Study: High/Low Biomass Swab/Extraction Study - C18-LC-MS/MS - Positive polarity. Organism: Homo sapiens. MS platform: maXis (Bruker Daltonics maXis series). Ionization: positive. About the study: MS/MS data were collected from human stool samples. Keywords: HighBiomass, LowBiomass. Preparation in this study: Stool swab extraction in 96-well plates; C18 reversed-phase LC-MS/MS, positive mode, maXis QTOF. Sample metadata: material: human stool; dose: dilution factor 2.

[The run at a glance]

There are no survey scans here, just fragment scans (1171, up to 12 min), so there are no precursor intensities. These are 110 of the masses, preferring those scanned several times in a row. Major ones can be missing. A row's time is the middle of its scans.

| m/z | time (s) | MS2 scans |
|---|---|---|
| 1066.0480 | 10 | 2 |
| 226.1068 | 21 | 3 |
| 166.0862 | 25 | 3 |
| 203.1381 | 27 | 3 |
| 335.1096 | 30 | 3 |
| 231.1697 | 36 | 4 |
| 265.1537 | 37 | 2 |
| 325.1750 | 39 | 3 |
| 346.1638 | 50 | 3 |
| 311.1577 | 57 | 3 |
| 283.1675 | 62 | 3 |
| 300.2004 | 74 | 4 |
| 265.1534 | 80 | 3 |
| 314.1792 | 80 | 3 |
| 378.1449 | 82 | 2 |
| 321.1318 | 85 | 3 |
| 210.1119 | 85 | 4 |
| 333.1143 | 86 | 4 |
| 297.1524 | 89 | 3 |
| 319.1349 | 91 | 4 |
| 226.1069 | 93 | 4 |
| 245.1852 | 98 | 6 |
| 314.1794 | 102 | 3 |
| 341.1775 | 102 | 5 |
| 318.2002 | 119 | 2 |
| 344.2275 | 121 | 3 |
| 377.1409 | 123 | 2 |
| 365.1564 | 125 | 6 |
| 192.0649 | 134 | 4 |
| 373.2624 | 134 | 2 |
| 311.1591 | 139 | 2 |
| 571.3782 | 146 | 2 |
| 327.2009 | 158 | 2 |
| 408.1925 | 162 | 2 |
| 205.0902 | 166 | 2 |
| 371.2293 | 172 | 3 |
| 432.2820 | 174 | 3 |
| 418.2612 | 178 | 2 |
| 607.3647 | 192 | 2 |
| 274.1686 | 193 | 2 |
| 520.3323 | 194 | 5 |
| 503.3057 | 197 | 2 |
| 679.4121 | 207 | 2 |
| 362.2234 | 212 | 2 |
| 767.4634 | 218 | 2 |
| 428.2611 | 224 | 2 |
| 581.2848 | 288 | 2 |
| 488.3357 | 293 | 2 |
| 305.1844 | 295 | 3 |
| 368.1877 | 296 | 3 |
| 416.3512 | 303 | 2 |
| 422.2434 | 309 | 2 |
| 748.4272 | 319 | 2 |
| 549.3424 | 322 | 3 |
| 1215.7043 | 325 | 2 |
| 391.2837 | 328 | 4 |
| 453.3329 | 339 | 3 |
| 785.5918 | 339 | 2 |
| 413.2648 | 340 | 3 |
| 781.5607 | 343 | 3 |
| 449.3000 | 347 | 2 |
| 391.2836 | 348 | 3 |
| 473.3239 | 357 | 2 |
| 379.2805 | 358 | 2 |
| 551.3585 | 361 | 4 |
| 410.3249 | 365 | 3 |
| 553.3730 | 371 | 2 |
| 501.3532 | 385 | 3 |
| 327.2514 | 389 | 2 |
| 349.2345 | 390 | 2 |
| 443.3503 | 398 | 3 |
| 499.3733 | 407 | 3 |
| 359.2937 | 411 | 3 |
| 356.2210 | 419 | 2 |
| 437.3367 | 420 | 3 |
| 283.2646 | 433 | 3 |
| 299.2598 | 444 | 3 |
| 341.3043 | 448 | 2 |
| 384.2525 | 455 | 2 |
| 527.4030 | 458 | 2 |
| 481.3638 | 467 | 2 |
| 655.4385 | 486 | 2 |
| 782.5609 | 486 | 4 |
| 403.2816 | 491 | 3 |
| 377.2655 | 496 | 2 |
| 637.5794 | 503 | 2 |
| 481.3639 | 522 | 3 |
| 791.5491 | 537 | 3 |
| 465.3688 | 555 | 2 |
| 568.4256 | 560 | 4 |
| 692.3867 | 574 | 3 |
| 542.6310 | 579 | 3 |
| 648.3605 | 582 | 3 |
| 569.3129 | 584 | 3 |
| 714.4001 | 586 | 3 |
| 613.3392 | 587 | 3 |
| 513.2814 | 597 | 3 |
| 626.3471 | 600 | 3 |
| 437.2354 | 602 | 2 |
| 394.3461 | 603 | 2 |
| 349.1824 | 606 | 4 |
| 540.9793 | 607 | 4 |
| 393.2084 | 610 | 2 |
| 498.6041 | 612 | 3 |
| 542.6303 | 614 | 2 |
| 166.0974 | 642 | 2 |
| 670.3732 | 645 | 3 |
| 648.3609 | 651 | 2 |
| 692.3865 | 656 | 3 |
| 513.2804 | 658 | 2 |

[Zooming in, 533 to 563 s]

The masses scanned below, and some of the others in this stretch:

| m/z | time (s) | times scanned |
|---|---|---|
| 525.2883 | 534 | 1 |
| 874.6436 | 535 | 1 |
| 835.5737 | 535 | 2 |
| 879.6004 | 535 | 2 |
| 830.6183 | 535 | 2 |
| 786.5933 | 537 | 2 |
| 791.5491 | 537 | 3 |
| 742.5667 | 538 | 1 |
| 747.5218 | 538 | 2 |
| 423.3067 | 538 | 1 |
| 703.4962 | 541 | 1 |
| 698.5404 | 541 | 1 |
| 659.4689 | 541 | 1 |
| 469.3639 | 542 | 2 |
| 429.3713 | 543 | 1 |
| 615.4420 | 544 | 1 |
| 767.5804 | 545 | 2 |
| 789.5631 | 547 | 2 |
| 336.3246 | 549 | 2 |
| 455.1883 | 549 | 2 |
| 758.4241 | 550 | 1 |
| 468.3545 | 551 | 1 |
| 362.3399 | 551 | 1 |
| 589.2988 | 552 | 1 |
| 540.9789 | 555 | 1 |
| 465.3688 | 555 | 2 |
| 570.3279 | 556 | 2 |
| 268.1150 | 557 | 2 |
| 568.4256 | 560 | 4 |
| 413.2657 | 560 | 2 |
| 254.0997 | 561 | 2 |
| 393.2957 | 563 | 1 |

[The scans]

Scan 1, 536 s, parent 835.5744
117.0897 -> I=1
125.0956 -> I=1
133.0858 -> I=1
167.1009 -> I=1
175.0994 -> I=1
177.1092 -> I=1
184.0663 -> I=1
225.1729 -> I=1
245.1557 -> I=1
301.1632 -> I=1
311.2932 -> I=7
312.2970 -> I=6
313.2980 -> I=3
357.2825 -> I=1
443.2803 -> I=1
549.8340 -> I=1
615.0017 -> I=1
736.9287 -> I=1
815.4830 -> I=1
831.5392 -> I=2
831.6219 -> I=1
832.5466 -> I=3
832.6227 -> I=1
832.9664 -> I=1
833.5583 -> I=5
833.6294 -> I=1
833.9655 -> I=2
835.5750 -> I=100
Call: Ion formula C42H84NaO14+; adduct and structure open. This ion alone may not settle the call.

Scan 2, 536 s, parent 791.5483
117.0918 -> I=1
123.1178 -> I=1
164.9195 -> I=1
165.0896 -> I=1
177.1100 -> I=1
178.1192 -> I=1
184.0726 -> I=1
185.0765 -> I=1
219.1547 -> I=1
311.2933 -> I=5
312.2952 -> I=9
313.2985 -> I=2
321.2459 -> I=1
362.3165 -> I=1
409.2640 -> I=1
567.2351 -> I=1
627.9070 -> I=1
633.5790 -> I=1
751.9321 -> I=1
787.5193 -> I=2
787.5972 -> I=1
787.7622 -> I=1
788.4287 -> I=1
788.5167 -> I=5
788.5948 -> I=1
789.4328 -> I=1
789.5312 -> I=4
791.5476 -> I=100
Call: Ion formula C40H80NaO13+; adduct and structure open. This ion alone may not settle the call.

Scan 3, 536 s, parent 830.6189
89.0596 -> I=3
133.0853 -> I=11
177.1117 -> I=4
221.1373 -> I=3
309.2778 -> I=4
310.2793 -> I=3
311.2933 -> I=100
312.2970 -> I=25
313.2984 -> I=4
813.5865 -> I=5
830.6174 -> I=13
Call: [M+NH4]+ of C42H84O14; probably CCCCCCCCCCCCCCCCCC(=O)OCCOCCOCCOCCOCCOCCOCCOCCOCCOCCOCCOCCO or a near isomer. Estimated probability 0.71.
Annotated peaks:
133.0853 C6H13O3+
309.2778 C20H37O2+
311.2933 C20H39O2+
813.5865 C42H85O14+ loss of NH3
830.6174 C42H88NO14+ precursor

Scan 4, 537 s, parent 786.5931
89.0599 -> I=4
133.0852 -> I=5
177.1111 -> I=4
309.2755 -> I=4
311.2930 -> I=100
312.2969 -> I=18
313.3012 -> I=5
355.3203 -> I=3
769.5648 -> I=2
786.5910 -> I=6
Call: [M+NH4]+ of C40H80O13; a weak lead is CCCCCCCCCCCCCCCCCC(=O)OCCOCCOCCOCCOCCOCCOCCOCCOCCOCCOCCO or something close to it. Estimated probability 0.66.
Annotated peaks:
133.0852 C6H13O3+
311.2930 C20H39O2+
786.5910 C40H84NO13+ precursor

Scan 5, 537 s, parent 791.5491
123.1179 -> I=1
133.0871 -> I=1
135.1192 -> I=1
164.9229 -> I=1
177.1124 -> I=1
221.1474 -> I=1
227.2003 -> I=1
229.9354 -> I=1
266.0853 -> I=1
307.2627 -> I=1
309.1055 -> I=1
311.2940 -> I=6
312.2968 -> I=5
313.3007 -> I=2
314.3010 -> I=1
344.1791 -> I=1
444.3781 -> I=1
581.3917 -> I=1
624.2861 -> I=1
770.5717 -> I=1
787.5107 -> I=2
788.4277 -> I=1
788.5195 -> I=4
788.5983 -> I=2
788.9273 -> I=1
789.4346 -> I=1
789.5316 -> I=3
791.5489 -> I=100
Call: Elutes with scan 4, and together they fit one molecule, C40H80O13, as [M+NH4]+ there and [M+Na]+ here. So this ion is probably C40H80NaO13+.

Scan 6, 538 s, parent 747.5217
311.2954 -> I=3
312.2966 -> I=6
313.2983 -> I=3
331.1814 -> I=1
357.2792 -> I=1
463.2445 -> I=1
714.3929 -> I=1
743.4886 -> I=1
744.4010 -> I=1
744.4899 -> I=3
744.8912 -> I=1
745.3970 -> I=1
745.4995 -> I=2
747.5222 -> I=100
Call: Ion formula C38H76NaO12+; adduct and structure open. This ion alone may not settle the call.

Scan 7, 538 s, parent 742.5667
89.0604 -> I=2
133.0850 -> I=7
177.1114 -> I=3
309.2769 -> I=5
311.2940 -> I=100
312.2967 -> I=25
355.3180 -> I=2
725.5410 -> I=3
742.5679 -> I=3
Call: [M+NH4]+ of C38H76O12; a weak lead is CCCCCCCCCCCCCCCCCC(=O)OCCOCCOCCOCCOCCOCCOCCOCCOCCOCCO or something close to it. Estimated probability 0.69.
Annotated peaks:
133.0850 C6H13O3+
309.2769 C20H37O2+
311.2940 C20H39O2+
742.5679 C38H80NO12+ precursor

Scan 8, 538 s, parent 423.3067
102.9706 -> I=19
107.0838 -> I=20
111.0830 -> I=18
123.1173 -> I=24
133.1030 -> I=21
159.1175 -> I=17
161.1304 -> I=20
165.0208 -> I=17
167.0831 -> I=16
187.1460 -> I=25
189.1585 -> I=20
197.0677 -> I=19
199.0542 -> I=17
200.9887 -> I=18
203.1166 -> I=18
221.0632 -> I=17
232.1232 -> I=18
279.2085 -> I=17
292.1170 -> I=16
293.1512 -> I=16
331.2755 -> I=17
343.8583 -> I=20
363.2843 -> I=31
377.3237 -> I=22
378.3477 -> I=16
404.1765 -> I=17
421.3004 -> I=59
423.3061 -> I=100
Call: Losses from the precursor: C2H4O2 to 363.2843. No confident formula. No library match.

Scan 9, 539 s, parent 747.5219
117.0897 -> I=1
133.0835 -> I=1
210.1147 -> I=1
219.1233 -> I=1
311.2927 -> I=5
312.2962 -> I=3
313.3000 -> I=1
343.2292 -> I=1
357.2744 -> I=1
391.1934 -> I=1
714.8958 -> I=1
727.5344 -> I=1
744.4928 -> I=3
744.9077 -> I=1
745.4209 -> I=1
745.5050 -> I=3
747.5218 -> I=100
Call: Elutes with scan 7, and the two masses fit one molecule, C38H76O12, as [M+NH4]+ there and [M+Na]+ here. So this ion is probably C38H76NaO12+.

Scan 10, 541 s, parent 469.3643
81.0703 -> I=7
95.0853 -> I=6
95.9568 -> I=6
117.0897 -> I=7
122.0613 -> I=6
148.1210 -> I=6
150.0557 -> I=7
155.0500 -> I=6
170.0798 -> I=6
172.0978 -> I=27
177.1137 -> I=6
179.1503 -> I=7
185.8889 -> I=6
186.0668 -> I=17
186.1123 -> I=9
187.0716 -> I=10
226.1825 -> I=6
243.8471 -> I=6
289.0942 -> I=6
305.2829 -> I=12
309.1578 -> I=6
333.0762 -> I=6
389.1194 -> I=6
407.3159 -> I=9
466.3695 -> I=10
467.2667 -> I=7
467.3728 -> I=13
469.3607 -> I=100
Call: By mass alone: 95.0853 C7H11+, 81.0703 C6H9+. No confident formula. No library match.

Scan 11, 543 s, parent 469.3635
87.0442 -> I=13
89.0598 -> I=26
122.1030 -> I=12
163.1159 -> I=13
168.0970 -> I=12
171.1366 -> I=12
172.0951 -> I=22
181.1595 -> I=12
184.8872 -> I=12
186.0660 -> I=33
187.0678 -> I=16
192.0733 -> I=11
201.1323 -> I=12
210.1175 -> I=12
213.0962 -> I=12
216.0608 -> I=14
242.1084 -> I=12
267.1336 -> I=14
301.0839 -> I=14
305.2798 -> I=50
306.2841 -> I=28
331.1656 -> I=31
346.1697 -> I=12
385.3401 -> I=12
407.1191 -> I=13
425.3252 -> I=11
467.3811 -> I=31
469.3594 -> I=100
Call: By mass alone: 89.0598 C4H9O2+, 87.0442 C4H7O2+. No confident formula. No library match.

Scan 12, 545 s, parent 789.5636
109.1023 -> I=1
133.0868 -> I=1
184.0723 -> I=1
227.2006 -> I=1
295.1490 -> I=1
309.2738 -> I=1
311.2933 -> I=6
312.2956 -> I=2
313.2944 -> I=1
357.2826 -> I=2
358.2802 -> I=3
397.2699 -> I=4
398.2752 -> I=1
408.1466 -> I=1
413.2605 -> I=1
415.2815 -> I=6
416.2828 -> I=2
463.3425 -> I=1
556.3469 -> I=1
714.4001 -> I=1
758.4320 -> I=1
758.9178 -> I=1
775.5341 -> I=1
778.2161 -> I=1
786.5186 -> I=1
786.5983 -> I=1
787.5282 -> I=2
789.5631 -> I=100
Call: Ion formula C48H78NaO7+; adduct and structure open. This ion alone may not settle the call.

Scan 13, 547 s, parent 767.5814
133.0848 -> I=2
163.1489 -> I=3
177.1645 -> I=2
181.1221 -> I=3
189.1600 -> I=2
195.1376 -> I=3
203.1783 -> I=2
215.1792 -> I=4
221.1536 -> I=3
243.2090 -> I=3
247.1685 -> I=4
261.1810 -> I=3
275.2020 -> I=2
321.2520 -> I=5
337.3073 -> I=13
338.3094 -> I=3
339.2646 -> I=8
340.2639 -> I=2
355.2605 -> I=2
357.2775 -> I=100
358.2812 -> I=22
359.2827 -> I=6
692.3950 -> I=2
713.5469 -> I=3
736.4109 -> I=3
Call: C48H79O7+; most likely C48H78O7 as [M+H]+. No structure assigned. Estimated probability 0.87.
Annotated peaks:
337.3073 C22H41O2+
357.2775 C24H37O2+
Chance of each structure for C48H78O7 [M+H]+:
CC(CCC(=O)OC1CCC2(C)C(C1)CC(O)C1C2CCC2(C)C(C(C)CCC(=O)O)CCC12)C1CCC2C3C(O)CC4CC(O)CCC4(C)C3CCC12C 0.12
CC(CCC(=O)OC1CCC2(C)C(CCC3C2CC(O)C2(C)C(C(C)CCC(=O)O)CCC32)C1)C1CCC2C3CCC4CC(O)CCC4(C)C3CC(O)C12C 0.08
CC(CCC(=O)O)C1CCC2C3C(O)CC4CC(OC(=O)CCC(C)C5CCC6C7CCC8CC(O)CCC8(C)C7CC(O)C56C)CCC4(C)C3CCC12C 0.03
CC(CCC(=O)OC1CCC2(C)C(C1)CC(O)C1C2CCC2(C)C(C(C)CCC(=O)O)CCC12)C1CCC2C3CC(O)C4CC(O)CCC4(C)C3CCC12C 0.03
CC(CCC(=O)OC1CC2CC(O)CCC2(C)C2CCC3(C)C(C(C)CCC(=O)O)CCC3C12)C1CCC2C3C(O)CC4CC(O)CCC4(C)C3CCC12C 0.03
other 0.71

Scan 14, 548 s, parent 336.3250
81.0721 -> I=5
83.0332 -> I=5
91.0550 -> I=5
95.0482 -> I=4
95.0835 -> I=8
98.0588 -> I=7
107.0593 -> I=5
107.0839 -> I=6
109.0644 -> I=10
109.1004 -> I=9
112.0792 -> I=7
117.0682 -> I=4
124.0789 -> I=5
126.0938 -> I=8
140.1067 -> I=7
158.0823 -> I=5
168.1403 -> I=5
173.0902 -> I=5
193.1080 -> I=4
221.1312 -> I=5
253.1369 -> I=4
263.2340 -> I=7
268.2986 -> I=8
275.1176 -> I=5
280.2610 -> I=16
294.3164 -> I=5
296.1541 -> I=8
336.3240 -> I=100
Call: Best ion formula, uncertain: C22H42NO+.

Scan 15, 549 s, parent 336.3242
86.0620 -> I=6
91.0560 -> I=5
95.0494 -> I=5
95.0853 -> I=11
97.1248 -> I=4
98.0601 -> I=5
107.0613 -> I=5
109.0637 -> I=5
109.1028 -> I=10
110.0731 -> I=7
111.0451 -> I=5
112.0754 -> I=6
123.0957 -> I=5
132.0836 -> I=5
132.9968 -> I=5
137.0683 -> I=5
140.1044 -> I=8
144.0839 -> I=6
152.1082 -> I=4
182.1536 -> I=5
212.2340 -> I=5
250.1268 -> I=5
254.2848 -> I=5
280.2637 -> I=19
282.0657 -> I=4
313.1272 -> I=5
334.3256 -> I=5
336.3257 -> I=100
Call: Best ion formula, uncertain: C22H42NO+. This scan alone may not settle the call.

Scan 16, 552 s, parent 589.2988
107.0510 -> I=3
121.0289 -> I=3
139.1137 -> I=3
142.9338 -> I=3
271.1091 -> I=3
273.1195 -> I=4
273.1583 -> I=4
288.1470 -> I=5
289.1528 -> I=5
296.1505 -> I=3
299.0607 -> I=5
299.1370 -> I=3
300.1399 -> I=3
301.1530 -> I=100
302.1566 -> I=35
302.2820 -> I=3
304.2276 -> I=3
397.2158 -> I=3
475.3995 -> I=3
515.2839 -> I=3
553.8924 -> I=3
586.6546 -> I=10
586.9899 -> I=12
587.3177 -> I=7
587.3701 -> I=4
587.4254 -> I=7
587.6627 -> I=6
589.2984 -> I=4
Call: C33H41N4O6+; most likely C33H40N4O6 as [M+H]+. No structure assigned. Estimated probability 0.73.
Annotated peaks:
273.1583 C16H21N2O2+
289.1528 C16H21N2O3+
301.1530 C17H21N2O3+
589.2984 C33H41N4O6+ precursor
Chance of each structure for C33H40N4O6 [M+H]+:
CCC1=C(C)C(=Cc2[nH]c(Cc3[nH]c(C=C4NC(=O)C(CC)=C4C)c(C)c3CCC(=O)O)c(CCC(=O)O)c2C)NC1=O 0.25
CCC1=C(C)C(=Cc2[nH]c(Cc3[nH]c(C=C4NC(=O)C(C)=C4CC)c(C)c3CCC(=O)O)c(CCC(=O)O)c2C)NC1=O 0.20
CCC1=C(C)C(=O)N=C1Cc1[nH]c(Cc2[nH]c(CC3=NC(=O)C(C)=C3CC)c(C)c2CCC(=O)O)c(CCC(=O)O)c1C 0.06
CCC1=C(C)C(=O)NC1=Cc1[nH]c(Cc2[nH]c(CC3=NC(=O)C(C)=C3CC)c(CCC(=O)O)c2C)c(C)c1CCC(=O)O 0.04
other 0.45

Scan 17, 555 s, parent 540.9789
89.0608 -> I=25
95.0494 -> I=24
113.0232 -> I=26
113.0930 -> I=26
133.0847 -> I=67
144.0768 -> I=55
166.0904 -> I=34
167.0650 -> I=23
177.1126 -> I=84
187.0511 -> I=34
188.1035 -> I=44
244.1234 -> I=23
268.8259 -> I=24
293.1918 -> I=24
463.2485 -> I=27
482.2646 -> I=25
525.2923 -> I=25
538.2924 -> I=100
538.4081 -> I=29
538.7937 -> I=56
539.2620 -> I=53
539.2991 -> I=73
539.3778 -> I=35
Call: By mass alone: 113.0232 C5H5O3+, 95.0494 C6H7O+. No confident formula. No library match.

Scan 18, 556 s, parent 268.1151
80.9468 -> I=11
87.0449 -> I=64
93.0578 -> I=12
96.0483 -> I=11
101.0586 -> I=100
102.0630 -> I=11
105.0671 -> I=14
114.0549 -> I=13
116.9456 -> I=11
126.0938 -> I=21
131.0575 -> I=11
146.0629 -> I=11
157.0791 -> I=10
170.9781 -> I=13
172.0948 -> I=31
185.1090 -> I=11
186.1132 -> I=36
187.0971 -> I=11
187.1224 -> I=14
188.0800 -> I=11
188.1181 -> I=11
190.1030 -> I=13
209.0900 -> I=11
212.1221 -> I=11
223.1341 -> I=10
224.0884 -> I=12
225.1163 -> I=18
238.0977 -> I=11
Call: By mass alone: 114.0549 C5H8NO2+. No confident formula. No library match.

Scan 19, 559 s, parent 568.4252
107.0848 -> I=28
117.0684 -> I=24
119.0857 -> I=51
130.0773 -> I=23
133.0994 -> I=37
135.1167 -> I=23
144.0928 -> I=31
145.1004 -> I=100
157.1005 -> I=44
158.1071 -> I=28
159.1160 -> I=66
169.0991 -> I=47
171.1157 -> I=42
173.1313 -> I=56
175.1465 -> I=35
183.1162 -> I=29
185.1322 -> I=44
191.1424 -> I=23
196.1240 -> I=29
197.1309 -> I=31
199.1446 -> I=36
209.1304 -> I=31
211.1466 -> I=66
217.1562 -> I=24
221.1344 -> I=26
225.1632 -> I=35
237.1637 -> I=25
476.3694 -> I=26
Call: By mass alone: 173.1313 C13H17+, 171.1157 C13H15+, 159.1160 C12H15+, 157.1005 C12H13+, 145.1004 C11H13+, 135.1167 C10H15+, 119.0857 C9H11+, 107.0848 C8H11+. No confident formula. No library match.

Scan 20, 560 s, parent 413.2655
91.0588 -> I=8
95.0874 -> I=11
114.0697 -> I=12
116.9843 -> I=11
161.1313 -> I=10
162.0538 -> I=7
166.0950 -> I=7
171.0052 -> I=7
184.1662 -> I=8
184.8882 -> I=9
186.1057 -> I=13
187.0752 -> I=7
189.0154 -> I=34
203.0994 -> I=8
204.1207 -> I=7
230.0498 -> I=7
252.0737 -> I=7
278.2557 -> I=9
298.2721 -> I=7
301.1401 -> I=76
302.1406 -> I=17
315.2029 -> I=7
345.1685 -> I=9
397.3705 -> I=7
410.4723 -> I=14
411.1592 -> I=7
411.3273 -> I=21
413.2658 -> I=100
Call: [M+Na]+ of C24H38O4; a weak lead is Dioctyl Phthalate, CCCCCCCCOC(=O)c1ccccc1C(=O)OCCCCCCCC or something close to it.

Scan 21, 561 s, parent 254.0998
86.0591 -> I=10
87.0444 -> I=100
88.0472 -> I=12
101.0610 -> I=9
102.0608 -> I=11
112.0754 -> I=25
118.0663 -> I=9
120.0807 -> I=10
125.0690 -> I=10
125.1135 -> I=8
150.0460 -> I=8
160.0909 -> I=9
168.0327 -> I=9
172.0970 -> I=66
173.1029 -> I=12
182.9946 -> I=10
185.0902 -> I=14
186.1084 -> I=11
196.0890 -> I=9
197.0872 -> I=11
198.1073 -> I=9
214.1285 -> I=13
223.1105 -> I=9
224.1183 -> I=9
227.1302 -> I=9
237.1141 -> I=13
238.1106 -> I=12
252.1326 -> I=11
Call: By mass alone: 172.0970 C8H14NO3+, 112.0754 C6H10NO+, 87.0444 C4H7O2+, 86.0591 C4H8NO+. No confident formula. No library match.

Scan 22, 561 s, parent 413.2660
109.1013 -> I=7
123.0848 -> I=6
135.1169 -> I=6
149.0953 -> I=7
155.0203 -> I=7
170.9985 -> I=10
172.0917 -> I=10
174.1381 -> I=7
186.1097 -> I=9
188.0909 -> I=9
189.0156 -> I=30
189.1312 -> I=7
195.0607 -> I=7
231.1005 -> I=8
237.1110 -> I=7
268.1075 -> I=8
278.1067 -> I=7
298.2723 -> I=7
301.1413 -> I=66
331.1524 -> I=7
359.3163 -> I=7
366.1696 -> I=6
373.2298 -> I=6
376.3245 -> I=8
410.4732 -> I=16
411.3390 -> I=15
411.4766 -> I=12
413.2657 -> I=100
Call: Best ion formula, uncertain: C24H38NaO4+.

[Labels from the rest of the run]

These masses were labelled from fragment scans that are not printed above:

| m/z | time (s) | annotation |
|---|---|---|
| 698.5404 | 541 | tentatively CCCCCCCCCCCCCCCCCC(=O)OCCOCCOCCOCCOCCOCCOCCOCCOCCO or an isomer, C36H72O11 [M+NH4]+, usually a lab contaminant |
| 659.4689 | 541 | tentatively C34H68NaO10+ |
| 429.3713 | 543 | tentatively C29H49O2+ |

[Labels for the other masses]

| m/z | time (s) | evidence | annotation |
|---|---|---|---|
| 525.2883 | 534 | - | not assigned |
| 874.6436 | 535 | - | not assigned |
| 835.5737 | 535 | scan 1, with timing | probably [M+Na]+ of the molecule that gives 830.6183 (C42H84O14), usually a lab contaminant |
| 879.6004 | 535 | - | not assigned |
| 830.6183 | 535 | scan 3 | likely CCCCCCCCCCCCCCCCCC(=O)OCCOCCOCCOCCOCCOCCOCCOCCOCCOCCOCCOCCO or an isomer, C42H84O14 [M+NH4]+, usually a lab contaminant |
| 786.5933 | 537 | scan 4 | tentatively CCCCCCCCCCCCCCCCCC(=O)OCCOCCOCCOCCOCCOCCOCCOCCOCCOCCOCCO or an isomer, C40H80O13 [M+NH4]+, usually a lab contaminant |
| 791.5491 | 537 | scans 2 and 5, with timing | probably [M+Na]+ of the molecule that gives 786.5933 (C40H80O13), usually a lab contaminant |
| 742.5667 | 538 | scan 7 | tentatively CCCCCCCCCCCCCCCCCC(=O)OCCOCCOCCOCCOCCOCCOCCOCCOCCOCCO or an isomer, C38H76O12 [M+NH4]+, usually a lab contaminant |
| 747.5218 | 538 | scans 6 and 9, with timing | probably [M+Na]+ of the molecule that gives 742.5667 (C38H76O12), usually a lab contaminant |
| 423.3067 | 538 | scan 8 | not assigned |
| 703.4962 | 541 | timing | probably [M+Na]+ of the molecule that gives 698.5404 (C36H72O11), usually a lab contaminant |
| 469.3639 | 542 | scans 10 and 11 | not assigned |
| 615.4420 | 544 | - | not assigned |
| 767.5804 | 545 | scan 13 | probably C48H78O7 [M+H]+ |
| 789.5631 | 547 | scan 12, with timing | probably [M+Na]+ of the molecule that gives 767.5804 (C48H78O7) |
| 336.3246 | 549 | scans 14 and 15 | tentatively C22H42NO+ |
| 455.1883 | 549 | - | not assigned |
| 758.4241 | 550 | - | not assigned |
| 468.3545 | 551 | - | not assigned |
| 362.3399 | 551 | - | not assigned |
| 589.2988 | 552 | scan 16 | probably C33H40N4O6 [M+H]+ |
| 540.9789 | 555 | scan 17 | not assigned |
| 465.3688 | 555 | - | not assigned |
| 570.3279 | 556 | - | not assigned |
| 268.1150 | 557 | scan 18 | not assigned |
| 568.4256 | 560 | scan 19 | not assigned |
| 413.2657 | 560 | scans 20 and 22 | tentatively Dioctyl Phthalate or an isomer, C24H38O4 [M+Na]+, usually a lab contaminant |
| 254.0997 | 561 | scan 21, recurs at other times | not assigned (perhaps background, or a peak's tail) |
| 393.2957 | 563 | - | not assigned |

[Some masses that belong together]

- At 535 s, 2 masses probably come from one molecule, likely CCCCCCCCCCCCCCCCCC(=O)OCCOCCOCCOCCOCCOCCOCCOCCOCCOCCOCCOCCO or an isomer (C42H84O14), usually a lab contaminant: 830.6183 [M+NH4]+ and 835.5737 [M+Na]+.
- At 537 s, 2 masses probably come from one molecule, tentatively CCCCCCCCCCCCCCCCCC(=O)OCCOCCOCCOCCOCCOCCOCCOCCOCCOCCOCCO or an isomer (C40H80O13), usually a lab contaminant: 786.5933 [M+NH4]+ and 791.5491 [M+Na]+.
- At 538 s, 2 masses probably come from one molecule, tentatively CCCCCCCCCCCCCCCCCC(=O)OCCOCCOCCOCCOCCOCCOCCOCCOCCOCCO or an isomer (C38H76O12), usually a lab contaminant: 742.5667 [M+NH4]+ and 747.5218 [M+Na]+.
- At 541 s, 2 masses probably come from one molecule, tentatively CCCCCCCCCCCCCCCCCC(=O)OCCOCCOCCOCCOCCOCCOCCOCCOCCO or an isomer (C36H72O11), usually a lab contaminant: 698.5404 [M+NH4]+ and 703.4962 [M+Na]+.
- At 545 s, 2 masses probably come from one molecule, C48H78O7: 767.5804 [M+H]+ and 789.5631 [M+Na]+.